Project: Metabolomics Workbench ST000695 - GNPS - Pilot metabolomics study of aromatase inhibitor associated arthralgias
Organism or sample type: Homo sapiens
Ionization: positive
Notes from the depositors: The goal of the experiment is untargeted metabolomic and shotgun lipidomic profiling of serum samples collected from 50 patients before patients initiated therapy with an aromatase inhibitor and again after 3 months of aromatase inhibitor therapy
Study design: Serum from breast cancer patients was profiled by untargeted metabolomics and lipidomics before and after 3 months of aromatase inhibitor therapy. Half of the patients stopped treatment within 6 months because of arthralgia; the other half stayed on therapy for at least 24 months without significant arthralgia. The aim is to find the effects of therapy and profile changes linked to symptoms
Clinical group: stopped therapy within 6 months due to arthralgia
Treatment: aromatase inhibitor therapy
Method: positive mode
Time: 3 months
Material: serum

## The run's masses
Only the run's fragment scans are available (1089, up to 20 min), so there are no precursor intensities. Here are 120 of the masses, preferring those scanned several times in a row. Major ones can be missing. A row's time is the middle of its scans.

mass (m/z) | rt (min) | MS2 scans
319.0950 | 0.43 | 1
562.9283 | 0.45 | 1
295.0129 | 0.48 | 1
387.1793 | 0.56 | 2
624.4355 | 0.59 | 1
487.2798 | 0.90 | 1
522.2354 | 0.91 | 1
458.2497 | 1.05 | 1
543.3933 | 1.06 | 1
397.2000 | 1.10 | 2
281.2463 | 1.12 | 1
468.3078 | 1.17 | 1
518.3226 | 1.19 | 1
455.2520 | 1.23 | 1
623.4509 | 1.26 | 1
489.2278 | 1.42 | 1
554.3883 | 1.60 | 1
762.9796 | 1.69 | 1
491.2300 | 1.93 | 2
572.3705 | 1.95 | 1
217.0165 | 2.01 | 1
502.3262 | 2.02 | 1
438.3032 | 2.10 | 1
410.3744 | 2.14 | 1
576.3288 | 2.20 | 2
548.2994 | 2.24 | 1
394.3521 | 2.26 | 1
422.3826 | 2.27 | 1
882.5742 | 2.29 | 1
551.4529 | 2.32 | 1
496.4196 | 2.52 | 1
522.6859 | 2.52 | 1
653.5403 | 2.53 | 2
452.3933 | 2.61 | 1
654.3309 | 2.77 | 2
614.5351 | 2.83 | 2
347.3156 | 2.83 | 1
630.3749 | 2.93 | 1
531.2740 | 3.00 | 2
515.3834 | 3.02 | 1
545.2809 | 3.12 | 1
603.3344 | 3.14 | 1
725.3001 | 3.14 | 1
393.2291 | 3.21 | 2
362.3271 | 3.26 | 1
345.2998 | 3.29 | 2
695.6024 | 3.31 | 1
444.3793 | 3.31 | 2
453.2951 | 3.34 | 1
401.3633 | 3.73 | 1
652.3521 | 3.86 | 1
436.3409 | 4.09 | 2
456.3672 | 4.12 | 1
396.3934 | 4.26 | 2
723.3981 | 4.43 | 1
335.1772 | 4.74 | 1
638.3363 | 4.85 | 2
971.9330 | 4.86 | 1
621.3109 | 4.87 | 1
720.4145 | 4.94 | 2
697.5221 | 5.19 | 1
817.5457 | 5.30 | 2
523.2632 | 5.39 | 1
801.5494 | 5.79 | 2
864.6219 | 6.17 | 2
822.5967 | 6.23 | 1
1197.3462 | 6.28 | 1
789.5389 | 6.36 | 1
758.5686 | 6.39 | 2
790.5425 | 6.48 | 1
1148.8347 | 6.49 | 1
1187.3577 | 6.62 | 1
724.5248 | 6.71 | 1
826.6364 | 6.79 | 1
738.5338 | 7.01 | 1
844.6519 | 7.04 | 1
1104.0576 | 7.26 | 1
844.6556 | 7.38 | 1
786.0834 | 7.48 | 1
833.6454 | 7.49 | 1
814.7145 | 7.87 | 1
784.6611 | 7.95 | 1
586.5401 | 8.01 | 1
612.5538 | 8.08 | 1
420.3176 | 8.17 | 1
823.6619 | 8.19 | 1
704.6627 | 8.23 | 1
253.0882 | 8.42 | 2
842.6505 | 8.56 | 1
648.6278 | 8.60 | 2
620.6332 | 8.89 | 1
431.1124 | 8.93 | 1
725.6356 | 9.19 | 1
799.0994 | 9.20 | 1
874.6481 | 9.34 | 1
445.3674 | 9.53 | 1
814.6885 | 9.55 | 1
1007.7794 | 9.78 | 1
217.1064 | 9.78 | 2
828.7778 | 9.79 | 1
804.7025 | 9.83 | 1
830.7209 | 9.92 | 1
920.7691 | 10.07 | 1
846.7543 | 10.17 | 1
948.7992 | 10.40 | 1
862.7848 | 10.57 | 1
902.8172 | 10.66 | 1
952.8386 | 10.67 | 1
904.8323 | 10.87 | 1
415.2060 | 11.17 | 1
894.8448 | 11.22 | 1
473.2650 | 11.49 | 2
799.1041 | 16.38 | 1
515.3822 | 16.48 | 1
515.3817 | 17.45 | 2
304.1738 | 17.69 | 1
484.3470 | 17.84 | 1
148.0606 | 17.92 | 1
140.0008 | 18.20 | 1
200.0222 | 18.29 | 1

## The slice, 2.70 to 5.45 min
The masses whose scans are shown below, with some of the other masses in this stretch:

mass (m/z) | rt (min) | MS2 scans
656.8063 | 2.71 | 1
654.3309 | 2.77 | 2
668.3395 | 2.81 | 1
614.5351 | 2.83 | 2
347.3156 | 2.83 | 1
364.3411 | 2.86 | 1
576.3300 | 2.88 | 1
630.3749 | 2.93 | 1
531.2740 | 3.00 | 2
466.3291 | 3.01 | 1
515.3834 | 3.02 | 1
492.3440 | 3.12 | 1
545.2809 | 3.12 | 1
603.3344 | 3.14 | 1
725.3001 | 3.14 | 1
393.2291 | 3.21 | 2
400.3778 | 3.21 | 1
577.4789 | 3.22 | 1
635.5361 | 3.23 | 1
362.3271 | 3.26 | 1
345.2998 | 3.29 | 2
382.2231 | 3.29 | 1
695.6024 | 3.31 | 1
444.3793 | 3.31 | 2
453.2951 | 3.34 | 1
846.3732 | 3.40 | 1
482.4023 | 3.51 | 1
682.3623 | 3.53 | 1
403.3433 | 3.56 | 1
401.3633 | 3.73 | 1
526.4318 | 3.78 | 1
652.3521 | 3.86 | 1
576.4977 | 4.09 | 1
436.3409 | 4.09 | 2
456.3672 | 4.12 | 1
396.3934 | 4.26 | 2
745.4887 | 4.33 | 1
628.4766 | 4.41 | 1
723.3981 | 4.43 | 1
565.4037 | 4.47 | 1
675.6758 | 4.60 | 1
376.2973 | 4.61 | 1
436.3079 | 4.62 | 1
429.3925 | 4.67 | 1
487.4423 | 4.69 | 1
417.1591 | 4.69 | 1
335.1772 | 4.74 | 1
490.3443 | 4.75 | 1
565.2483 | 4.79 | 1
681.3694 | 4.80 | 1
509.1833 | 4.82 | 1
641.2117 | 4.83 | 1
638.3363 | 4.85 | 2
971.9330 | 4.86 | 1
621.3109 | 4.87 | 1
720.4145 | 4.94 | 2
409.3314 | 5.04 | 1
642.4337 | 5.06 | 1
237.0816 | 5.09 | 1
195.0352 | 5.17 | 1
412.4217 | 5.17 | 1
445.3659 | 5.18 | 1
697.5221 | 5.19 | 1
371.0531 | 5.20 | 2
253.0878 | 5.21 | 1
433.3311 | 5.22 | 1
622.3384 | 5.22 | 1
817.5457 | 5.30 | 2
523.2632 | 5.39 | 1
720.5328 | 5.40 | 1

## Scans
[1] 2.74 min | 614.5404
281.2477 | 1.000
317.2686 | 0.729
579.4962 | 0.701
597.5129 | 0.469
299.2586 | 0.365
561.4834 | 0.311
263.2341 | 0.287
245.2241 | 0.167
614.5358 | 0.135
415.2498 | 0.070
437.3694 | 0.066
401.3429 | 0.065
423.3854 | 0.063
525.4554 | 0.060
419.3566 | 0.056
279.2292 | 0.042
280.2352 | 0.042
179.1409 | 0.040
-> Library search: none. Tentative formulas, best first: C35H72N3O5+, score 0.34. Neutral losses: NH3 to 597.5129.

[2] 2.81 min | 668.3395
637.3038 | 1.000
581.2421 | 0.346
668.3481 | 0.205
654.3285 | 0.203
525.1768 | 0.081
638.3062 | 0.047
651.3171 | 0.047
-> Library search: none. Tentative formulas, best first: C37H50NO10+, score 0.11.

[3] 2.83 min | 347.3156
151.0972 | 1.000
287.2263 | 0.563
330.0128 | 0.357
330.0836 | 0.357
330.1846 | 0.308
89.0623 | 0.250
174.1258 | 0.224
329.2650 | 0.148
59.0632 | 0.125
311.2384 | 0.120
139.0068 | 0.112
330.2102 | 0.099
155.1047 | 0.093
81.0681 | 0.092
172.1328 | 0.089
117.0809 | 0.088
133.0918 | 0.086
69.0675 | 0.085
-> Ion formula C20H43O4+; adduct and structure open. A better scan would help confirm this.

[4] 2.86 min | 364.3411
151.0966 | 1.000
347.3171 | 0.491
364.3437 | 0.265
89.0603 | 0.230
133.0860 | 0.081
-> Likely 2-[2-(2-tetradecoxyethoxy)ethoxy]ethanol, CCCCCCCCCCCCCCOCCOCCOCCO or a close isomer (C20H42O4, [M+NH4]+). Confidence 0.72. Class: Organooxygen compounds.
Peak assignments:
  151.0966 = C6H15O4+
  347.3171 = C20H43O4+ loss of NH3
  364.3437 = C20H46NO4+ precursor

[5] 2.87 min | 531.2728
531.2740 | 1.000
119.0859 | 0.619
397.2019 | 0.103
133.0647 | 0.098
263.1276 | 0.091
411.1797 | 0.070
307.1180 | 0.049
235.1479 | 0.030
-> Ion formula probably C33H39O6+. This ion alone may not settle the call. Confidence 0.57.
Peak assignments:
  119.0859 = C9H11+
  133.0647 = C9H9O+
  235.1479 = C18H19+
  263.1276 = C15H19O4+
  307.1180 = C16H19O6+
  397.2019 = C24H29O5+ loss of C9H10O
  411.1797 = C24H27O6+ loss of C9H12
  531.2740 = C33H39O6+ precursor

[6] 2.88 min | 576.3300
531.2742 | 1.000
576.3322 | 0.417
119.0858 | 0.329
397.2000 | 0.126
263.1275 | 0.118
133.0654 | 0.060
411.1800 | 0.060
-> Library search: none. Tentative formulas, best first: C35H46NO6+, score 0.16; C28H51NO9P+, score 0.15. Neutral losses: C2H7N to 531.2742. By mass alone: 119.0858 C9H11+.

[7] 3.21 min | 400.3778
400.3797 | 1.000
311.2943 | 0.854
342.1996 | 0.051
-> Ion formula probably C24H50NO3+. A better scan would help confirm this. Confidence 0.71.
Peak assignments:
  311.2943 = C20H39O2+ loss of C4H11NO
  400.3797 = C24H50NO3+ precursor

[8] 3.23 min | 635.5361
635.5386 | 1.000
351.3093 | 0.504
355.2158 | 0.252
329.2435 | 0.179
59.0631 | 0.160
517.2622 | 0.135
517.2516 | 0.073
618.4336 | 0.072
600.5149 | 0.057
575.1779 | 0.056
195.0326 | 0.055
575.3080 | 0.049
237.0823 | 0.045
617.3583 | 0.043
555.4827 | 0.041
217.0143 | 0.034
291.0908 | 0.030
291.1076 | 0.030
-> Ion formula probably C38H71N2O5+. This ion alone may not settle the call.

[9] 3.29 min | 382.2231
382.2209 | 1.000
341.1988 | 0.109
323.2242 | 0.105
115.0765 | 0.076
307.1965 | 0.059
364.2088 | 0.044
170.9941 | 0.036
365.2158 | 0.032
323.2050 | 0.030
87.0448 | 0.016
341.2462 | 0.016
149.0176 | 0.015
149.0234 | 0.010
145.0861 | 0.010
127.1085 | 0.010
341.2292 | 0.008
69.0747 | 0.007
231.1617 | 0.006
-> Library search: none. Tentative formulas, best first: C17H36NO6S+, score 0.11. By mass alone: 115.0765 C6H11O2+, 87.0448 C4H7O2+.

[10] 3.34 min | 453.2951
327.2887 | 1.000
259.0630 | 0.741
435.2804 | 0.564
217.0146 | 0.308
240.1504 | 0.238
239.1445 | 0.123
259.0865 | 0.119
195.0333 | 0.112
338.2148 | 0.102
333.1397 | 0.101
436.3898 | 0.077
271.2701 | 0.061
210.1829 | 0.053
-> Ion C22H46O7P+, likely [M+H]+ of C22H45O7P; structure open.

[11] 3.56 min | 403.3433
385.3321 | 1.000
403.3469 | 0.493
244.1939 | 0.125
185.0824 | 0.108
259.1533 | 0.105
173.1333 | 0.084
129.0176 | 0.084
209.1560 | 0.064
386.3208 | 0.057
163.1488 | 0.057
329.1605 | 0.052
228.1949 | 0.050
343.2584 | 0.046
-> Ion C23H47O5+, likely [M+H]+ of C23H46O5; structure open. A better scan would help confirm this. Confidence 0.86.
Candidates for C23H46O5 [M+H]+, with the chance of each:
  [3-hydroxy-2,2-bis(hydroxymethyl)propyl] octadecanoate, CCCCCCCCCCCCCCCCCC(=O)OCC(CO)(CO)CO 31%
  [2-hydroxy-3-(2-hydroxyethoxy)propyl] octadecanoate, CCCCCCCCCCCCCCCCCC(=O)OCC(O)COCCO 6%
  CC(CCC(C(=O)OCC(CO)(CO)CO)C(C)CC(C)(C)C)CC(C)(C)C 6%
  CC(C)CCCCCCCCCCCCCCC(=O)OCC(CO)(CO)CO 4%
  other 53%
Peak assignments:
  163.1488 = C12H19+
  173.1333 = C13H17+
  385.3321 = C23H45O4+ loss of H2O
  403.3469 = C23H47O5+ precursor

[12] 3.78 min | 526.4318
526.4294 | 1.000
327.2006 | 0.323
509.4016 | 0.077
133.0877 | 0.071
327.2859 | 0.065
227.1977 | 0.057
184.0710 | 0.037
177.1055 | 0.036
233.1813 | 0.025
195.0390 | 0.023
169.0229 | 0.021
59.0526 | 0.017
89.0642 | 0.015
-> Ion formula C27H60NO8+; adduct and structure open. Confidence 0.94. Class: Organooxygen compounds. A better scan would help confirm this.
Peak assignments:
  327.2006 = C14H31O8+ loss of C13H29N
  509.4016 = C27H57O8+ loss of NH3
  526.4294 = C27H60NO8+ precursor

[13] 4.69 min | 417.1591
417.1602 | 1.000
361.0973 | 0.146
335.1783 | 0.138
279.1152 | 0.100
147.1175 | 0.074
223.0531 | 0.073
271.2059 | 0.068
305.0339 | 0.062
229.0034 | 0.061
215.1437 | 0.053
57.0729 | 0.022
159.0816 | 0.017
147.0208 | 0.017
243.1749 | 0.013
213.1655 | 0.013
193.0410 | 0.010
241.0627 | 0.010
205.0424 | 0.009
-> Likely CC(C)(C)c1ccc(OP2OCC3(COP(O)OC3)CO2)c(C(C)(C)C)c1 (C19H30O6P2, [M+H]+). Confidence 0.79. Class: Benzene and substituted derivatives.
Candidates for C19H30O6P2 [M+H]+, with the chance of each:
  CC(C)(C)c1ccc(OP2OCC3(COP(O)OC3)CO2)c(C(C)(C)C)c1 79%
  other 21%
Peak assignments:
  147.0208 = C5H8O3P+
  147.1175 = C11H15+
  159.0816 = C11H11O+
  213.1655 = C16H21+
  215.1437 = C15H19O+
  243.1749 = C17H23O+ loss of C2H8O5P2
  279.1152 = C15H20O3P+ loss of C4H11O3P
  305.0339 = C11H15O6P2+ loss of C8H16
  335.1783 = C19H28O3P+ loss of H3O3P
  361.0973 = C15H23O6P2+ loss of C4H8
  417.1602 = C19H31O6P2+ precursor

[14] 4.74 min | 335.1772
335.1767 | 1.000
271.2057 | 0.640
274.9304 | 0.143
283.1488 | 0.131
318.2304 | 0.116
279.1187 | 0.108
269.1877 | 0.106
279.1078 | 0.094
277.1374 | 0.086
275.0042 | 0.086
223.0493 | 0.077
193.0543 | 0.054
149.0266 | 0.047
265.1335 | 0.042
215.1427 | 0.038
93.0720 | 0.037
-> Ion formula probably C19H28O3P+. May be an in-source fragment.

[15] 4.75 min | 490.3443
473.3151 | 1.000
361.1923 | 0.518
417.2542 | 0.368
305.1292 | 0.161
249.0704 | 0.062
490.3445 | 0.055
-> Ion formula probably C29H49NO3P+. Confidence 0.78. Class: Benzene and substituted derivatives.
Peak assignments:
  305.1292 = C17H22O3P+ loss of C12H27N
  361.1923 = C21H30O3P+ loss of C8H19N
  417.2542 = C25H38O3P+ loss of C4H11N
  473.3151 = C29H46O3P+ loss of NH3
  490.3445 = C29H49NO3P+ precursor

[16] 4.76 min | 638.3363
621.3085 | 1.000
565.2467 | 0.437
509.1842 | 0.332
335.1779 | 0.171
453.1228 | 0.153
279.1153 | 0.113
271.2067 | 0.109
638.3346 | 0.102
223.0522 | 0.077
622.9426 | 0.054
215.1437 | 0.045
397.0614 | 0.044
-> Ion formula probably C33H54NO7P2+. Confidence 0.59.
Candidates for C33H50O7P2 [M+NH4]+, with the chance of each:
  CC(C)(C)c1ccc(OP2OCC3(CO2)COP(=O)(Oc2ccc(C(C)(C)C)cc2C(C)(C)C)OC3)c(C(C)(C)C)c1 39%
  other 61%
Peak assignments:
  215.1437 = C15H19O+
  223.0522 = C11H12O3P+
  271.2067 = C19H27O+
  397.0614 = C17H19O7P2+
  453.1228 = C21H27O7P2+ loss of C12H27N
  509.1842 = C25H35O7P2+ loss of C8H19N
  565.2467 = C29H43O7P2+ loss of C4H11N
  621.3085 = C33H51O7P2+ loss of NH3
  638.3346 = C33H54NO7P2+ precursor

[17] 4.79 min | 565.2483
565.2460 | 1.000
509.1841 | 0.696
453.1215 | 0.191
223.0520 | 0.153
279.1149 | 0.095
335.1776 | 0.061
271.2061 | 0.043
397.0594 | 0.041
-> Ion formula probably C29H43O7P2+. Confidence 0.58.
Peak assignments:
  223.0520 = C11H12O3P+
  271.2061 = C19H27O+
  397.0594 = C17H19O7P2+ loss of C12H24
  453.1215 = C21H27O7P2+ loss of C8H16
  509.1841 = C25H35O7P2+ loss of C4H8
  565.2460 = C29H43O7P2+ precursor

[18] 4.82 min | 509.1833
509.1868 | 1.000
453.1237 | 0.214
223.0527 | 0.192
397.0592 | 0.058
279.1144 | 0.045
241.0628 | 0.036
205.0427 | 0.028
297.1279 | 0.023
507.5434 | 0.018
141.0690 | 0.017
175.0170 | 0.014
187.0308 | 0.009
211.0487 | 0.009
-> Reads as metal adduct ion. Confidence 0.66.

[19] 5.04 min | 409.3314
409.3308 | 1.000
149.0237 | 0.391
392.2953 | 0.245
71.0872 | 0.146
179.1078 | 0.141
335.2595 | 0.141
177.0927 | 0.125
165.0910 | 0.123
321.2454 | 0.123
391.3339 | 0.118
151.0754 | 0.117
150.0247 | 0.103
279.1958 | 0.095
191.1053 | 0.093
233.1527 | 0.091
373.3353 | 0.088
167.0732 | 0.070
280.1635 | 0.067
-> Ion formula probably C25H45O4+.

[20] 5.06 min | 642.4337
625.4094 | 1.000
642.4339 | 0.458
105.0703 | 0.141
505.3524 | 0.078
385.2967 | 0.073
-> Ion formula probably C38H60NO7+. Confidence 0.51.
Candidates for C38H56O7 [M+NH4]+, with the chance of each:
  CCCCCCCCCCCCCCCC(=O)OCC(O)C1OC(c2ccc(C)cc2)OC2COC(c3ccc(C)cc3)OC21 (in silico) 10%
  other 90%
Peak assignments:
  105.0703 = C8H9+
  385.2967 = C22H41O5+
  505.3524 = C30H49O6+ loss of C8H11NO
  625.4094 = C38H57O7+ loss of NH3
  642.4339 = C38H60NO7+ precursor

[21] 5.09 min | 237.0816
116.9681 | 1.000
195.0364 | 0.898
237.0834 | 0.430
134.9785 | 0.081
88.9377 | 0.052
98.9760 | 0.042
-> Reads as inorganic or metal-containing ion. Confidence 0.93.

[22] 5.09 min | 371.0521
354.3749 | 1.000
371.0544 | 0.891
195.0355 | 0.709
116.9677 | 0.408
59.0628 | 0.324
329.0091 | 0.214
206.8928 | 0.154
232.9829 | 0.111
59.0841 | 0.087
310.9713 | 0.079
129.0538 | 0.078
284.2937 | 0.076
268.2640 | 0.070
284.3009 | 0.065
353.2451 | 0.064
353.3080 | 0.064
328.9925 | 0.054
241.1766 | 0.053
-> Reads as metal adduct ion. A better scan would help confirm this. Confidence 0.73.

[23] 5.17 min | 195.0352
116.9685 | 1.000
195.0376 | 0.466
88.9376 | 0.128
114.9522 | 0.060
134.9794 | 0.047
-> Reads as inorganic or metal-containing ion. Confidence 0.80.

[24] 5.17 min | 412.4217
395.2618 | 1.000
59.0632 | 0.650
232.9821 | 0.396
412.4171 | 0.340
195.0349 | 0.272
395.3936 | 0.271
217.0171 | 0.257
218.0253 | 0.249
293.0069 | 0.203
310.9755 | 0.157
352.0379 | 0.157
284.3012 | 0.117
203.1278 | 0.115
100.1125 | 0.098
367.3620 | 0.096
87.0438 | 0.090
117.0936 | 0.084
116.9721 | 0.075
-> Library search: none. Formula: undetermined. By mass alone: 100.1125 C6H14N+, 87.0438 C4H7O2+.

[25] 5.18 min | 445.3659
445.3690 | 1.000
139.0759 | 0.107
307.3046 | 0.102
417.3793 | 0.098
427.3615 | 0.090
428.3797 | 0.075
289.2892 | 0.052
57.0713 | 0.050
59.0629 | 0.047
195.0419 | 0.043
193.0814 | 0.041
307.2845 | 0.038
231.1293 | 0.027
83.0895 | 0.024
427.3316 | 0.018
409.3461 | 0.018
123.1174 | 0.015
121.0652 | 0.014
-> Ion formula probably C29H49O3+.

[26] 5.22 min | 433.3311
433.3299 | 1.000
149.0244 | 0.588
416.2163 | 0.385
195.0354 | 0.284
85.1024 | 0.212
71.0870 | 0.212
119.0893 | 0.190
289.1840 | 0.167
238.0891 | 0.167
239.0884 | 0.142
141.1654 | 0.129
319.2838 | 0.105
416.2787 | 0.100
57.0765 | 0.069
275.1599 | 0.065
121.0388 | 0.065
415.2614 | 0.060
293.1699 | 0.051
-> Ion formula C27H45O4+; adduct and structure open. A better scan would help confirm this.

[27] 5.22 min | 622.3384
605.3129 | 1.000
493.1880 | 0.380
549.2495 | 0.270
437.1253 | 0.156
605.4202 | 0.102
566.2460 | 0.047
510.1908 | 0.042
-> [M+NH4]+ of C33H50O6P2; best candidate, uncertain: Bis (2,4-di-tert-butylphenyl) pentaerythritol diphosphite, CC(C)(C)c1ccc(OP2OCC3(CO2)COP(Oc2ccc(C(C)(C)C)cc2C(C)(C)C)OC3)c(C(C)(C)C)c1. Confidence 0.69.
Candidates for C33H50O6P2 [M+NH4]+, with the chance of each:
  Bis (2,4-di-tert-butylphenyl) pentaerythritol diphosphite, CC(C)(C)c1ccc(OP2OCC3(CO2)COP(Oc2ccc(C(C)(C)C)cc2C(C)(C)C)OC3)c(C(C)(C)C)c1 69%
  other 31%
Peak assignments:
  437.1253 = C21H27O6P2+ loss of C12H27N
  493.1880 = C25H35O6P2+ loss of C8H19N
  549.2495 = C29H43O6P2+ loss of C4H11N
  605.3129 = C33H51O6P2+ loss of NH3

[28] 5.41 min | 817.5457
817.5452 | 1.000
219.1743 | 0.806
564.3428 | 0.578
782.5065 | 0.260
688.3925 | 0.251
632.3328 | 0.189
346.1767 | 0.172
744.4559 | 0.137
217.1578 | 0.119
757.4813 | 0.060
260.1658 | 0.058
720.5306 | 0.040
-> Ion C48H73N4O7+, likely [M+NH4]+ of C48H69N3O7; structure open. Confidence 0.74. Class: Benzene and substituted derivatives.
Candidates for C48H69N3O7 [M+NH4]+, with the chance of each:
  CC(C)(C)c1cc(Cn2c(=O)n(Cc3cc(C(C)(C)C)c(O)c(C(C)(C)C)c3)c(=O)n(C(O)c3cc(C(C)(C)C)c(O)c(C(C)(C)C)c3)c2=O)cc(C(C)(C)C)c1O (in silico) 12%
  CC(C)(C)c1cc(Cn2c(=O)n(Cc3cc(C(C)(C)C)c(O)c(C(C)(C)C)c3)c(=O)n(Cc3cc(C(C)(C)C)c(O)c(C(C)(C)CO)c3)c2=O)cc(C(C)(C)C)c1O (in silico) 4%
  other 84%
Peak assignments:
  219.1743 = C15H23O+
  260.1658 = C16H22NO2+
  346.1767 = C18H24N3O4+
  564.3428 = C33H46N3O5+
  632.3328 = C36H46N3O7+ loss of C12H27N
  688.3925 = C40H54N3O7+ loss of C8H19N
  720.5306 = C44H70N3O5+ loss of C4H3NO2
  744.4559 = C44H62N3O7+ loss of C4H11N
  757.4813 = C46H65N2O7+ loss of C2H8N2
  782.5065 = C48H68N3O6+ loss of H2O + NH3
  817.5452 = C48H73N4O7+ precursor

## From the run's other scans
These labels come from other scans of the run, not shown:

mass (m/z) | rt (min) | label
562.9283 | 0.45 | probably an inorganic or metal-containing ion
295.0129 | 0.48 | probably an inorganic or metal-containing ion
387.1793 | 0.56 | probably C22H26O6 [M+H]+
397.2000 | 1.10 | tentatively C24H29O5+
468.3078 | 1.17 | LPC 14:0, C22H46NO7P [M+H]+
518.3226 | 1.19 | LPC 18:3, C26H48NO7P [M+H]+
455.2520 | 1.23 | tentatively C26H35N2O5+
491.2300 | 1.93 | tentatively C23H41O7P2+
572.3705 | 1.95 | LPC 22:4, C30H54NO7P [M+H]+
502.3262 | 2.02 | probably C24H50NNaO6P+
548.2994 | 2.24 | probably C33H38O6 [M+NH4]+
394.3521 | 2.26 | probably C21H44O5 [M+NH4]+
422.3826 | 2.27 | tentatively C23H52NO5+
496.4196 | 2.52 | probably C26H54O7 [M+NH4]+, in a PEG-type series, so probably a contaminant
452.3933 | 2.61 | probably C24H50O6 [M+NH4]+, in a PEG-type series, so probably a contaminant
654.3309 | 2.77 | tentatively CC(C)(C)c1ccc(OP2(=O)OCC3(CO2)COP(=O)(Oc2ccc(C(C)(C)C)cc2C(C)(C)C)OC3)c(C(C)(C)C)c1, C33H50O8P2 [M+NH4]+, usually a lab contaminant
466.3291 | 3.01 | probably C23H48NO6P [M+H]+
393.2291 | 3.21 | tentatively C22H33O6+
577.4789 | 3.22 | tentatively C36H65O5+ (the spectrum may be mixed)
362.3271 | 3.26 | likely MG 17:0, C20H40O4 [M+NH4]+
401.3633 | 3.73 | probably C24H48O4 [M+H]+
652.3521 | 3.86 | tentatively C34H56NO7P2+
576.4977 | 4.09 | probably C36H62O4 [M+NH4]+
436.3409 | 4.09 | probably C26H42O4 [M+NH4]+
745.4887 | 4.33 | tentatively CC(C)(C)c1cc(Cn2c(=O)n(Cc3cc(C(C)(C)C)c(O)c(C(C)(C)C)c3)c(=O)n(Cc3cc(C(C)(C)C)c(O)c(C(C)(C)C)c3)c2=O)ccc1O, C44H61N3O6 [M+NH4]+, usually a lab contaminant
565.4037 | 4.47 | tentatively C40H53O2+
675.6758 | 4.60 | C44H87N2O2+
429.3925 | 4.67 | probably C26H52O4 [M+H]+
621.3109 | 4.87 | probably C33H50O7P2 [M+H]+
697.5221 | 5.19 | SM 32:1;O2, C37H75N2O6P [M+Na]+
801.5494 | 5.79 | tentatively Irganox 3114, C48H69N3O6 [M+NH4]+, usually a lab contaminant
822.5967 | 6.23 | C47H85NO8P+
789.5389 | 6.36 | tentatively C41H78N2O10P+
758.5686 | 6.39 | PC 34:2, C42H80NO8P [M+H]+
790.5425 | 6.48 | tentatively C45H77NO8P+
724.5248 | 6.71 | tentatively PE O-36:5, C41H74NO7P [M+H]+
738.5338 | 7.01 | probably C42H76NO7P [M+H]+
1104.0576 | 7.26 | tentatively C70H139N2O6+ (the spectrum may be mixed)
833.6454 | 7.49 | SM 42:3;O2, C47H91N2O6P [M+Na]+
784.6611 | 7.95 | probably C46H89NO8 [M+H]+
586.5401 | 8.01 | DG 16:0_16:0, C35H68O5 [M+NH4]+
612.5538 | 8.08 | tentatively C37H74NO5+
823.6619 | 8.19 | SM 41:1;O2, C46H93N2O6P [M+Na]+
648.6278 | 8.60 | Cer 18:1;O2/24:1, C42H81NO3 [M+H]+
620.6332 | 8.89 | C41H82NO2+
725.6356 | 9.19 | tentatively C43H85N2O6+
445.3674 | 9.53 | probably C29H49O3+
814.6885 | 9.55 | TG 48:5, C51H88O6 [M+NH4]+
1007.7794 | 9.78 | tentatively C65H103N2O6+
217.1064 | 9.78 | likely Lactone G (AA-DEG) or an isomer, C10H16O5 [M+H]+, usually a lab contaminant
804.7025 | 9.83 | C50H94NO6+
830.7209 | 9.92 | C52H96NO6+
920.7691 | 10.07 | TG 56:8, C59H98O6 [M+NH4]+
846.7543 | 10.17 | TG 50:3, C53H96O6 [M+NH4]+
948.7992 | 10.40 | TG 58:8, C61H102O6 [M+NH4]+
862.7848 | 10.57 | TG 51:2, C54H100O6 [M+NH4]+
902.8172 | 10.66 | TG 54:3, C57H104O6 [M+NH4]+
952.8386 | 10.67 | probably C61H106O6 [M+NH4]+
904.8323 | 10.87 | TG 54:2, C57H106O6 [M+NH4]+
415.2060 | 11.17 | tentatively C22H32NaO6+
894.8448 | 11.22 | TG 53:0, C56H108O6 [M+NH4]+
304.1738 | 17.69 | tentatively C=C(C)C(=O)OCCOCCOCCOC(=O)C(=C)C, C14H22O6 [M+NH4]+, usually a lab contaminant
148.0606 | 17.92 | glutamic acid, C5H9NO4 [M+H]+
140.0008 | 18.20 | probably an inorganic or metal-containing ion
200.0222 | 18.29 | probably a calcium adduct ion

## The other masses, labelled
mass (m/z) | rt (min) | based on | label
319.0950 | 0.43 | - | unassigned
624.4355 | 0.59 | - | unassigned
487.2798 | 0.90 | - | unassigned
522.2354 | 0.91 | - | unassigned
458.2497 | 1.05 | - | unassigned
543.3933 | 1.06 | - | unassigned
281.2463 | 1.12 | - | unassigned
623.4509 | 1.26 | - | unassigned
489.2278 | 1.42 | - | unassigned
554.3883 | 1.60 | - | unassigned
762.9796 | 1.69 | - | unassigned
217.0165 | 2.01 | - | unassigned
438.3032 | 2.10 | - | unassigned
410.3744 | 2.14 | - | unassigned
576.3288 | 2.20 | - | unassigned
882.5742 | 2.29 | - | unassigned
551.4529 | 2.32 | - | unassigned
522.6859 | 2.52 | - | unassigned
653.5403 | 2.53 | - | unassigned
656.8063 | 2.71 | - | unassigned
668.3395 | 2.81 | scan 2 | unassigned
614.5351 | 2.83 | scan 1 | unassigned
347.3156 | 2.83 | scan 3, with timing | probably [M+H]+ of the molecule that gives 364.3411 (likely 2-[2-(2-tetradecoxyethoxy)ethoxy]ethanol or an isomer), usually a lab contaminant
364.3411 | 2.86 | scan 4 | likely 2-[2-(2-tetradecoxyethoxy)ethoxy]ethanol or an isomer, C20H42O4 [M+NH4]+, usually a lab contaminant
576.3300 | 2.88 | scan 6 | unassigned
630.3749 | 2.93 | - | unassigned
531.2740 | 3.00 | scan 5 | tentatively C33H39O6+
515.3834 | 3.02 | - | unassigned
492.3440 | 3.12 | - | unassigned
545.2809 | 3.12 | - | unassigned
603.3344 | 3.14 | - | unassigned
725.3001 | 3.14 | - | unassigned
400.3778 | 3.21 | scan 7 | tentatively C24H50NO3+
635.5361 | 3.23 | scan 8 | tentatively C38H71N2O5+
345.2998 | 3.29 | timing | probably [M+H]+ of the molecule that gives 362.3271 (likely MG 17:0)
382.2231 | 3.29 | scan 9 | unassigned
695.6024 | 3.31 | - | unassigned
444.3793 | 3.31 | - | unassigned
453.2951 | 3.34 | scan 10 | probably C22H45O7P [M+H]+
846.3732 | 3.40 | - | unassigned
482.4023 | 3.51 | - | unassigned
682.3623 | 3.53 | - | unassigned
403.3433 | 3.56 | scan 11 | probably C23H46O5 [M+H]+
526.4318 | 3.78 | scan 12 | probably C27H60NO8+
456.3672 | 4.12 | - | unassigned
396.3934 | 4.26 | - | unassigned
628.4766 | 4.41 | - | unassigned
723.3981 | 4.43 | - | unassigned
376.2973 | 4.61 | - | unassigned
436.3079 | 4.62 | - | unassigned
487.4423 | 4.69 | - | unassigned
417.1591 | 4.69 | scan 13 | likely CC(C)(C)c1ccc(OP2OCC3(COP(O)OC3)CO2)c(C(C)(C)C)c1, C19H30O6P2 [M+H]+, usually a lab contaminant
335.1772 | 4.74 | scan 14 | tentatively C19H28O3P+
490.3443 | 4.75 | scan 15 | tentatively C29H49NO3P+
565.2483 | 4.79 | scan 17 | tentatively C29H43O7P2+
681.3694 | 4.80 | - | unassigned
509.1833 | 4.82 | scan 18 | probably a metal adduct ion
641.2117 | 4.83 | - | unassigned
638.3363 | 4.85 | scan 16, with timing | probably [M+NH4]+ of the molecule that gives 621.3109 (C33H50O7P2)
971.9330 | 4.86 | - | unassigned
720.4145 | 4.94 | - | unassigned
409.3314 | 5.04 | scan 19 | tentatively C25H45O4+
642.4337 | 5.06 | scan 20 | tentatively C38H60NO7+
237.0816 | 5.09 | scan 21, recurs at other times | probably an inorganic or metal-containing ion (perhaps background, or a peak's tail)
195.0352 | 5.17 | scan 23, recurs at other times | probably an inorganic or metal-containing ion (perhaps background, or a peak's tail)
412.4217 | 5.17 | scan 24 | unassigned
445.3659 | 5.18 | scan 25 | tentatively C29H49O3+
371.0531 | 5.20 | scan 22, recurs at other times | probably a metal adduct ion (perhaps background, or a peak's tail)
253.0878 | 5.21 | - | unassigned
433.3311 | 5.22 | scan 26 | probably C27H45O4+
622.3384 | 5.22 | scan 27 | tentatively Bis (2,4-di-tert-butylphenyl) pentaerythritol diphosphite, C33H50O6P2 [M+NH4]+, usually a lab contaminant
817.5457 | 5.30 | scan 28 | probably C48H69N3O7 [M+NH4]+
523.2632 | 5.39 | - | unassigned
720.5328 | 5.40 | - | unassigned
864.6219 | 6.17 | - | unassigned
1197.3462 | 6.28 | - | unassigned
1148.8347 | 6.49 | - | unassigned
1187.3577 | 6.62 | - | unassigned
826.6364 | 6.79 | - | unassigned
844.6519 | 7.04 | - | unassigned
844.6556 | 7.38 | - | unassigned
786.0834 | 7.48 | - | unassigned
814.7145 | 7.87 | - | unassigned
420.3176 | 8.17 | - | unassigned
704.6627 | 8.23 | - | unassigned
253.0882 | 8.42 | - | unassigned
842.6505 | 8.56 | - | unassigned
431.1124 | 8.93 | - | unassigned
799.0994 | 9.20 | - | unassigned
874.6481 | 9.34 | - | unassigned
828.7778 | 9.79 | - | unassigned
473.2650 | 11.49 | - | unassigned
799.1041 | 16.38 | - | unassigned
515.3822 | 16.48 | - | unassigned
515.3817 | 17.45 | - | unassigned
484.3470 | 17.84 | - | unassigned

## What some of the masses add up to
- At 2.86 min, 2 masses probably come from one molecule, likely 2-[2-(2-tetradecoxyethoxy)ethoxy]ethanol or an isomer (C20H42O4), usually a lab contaminant: 364.3411 [M+NH4]+ and 347.3156 [M+H]+.
- At 3.26 min, 2 masses probably come from one molecule, likely MG 17:0 (C20H40O4): 362.3271 [M+NH4]+ and 345.2998 [M+H]+.
- At 4.87 min, 2 masses probably come from one molecule, C33H50O7P2: 621.3109 [M+H]+ and 638.3363 [M+NH4]+.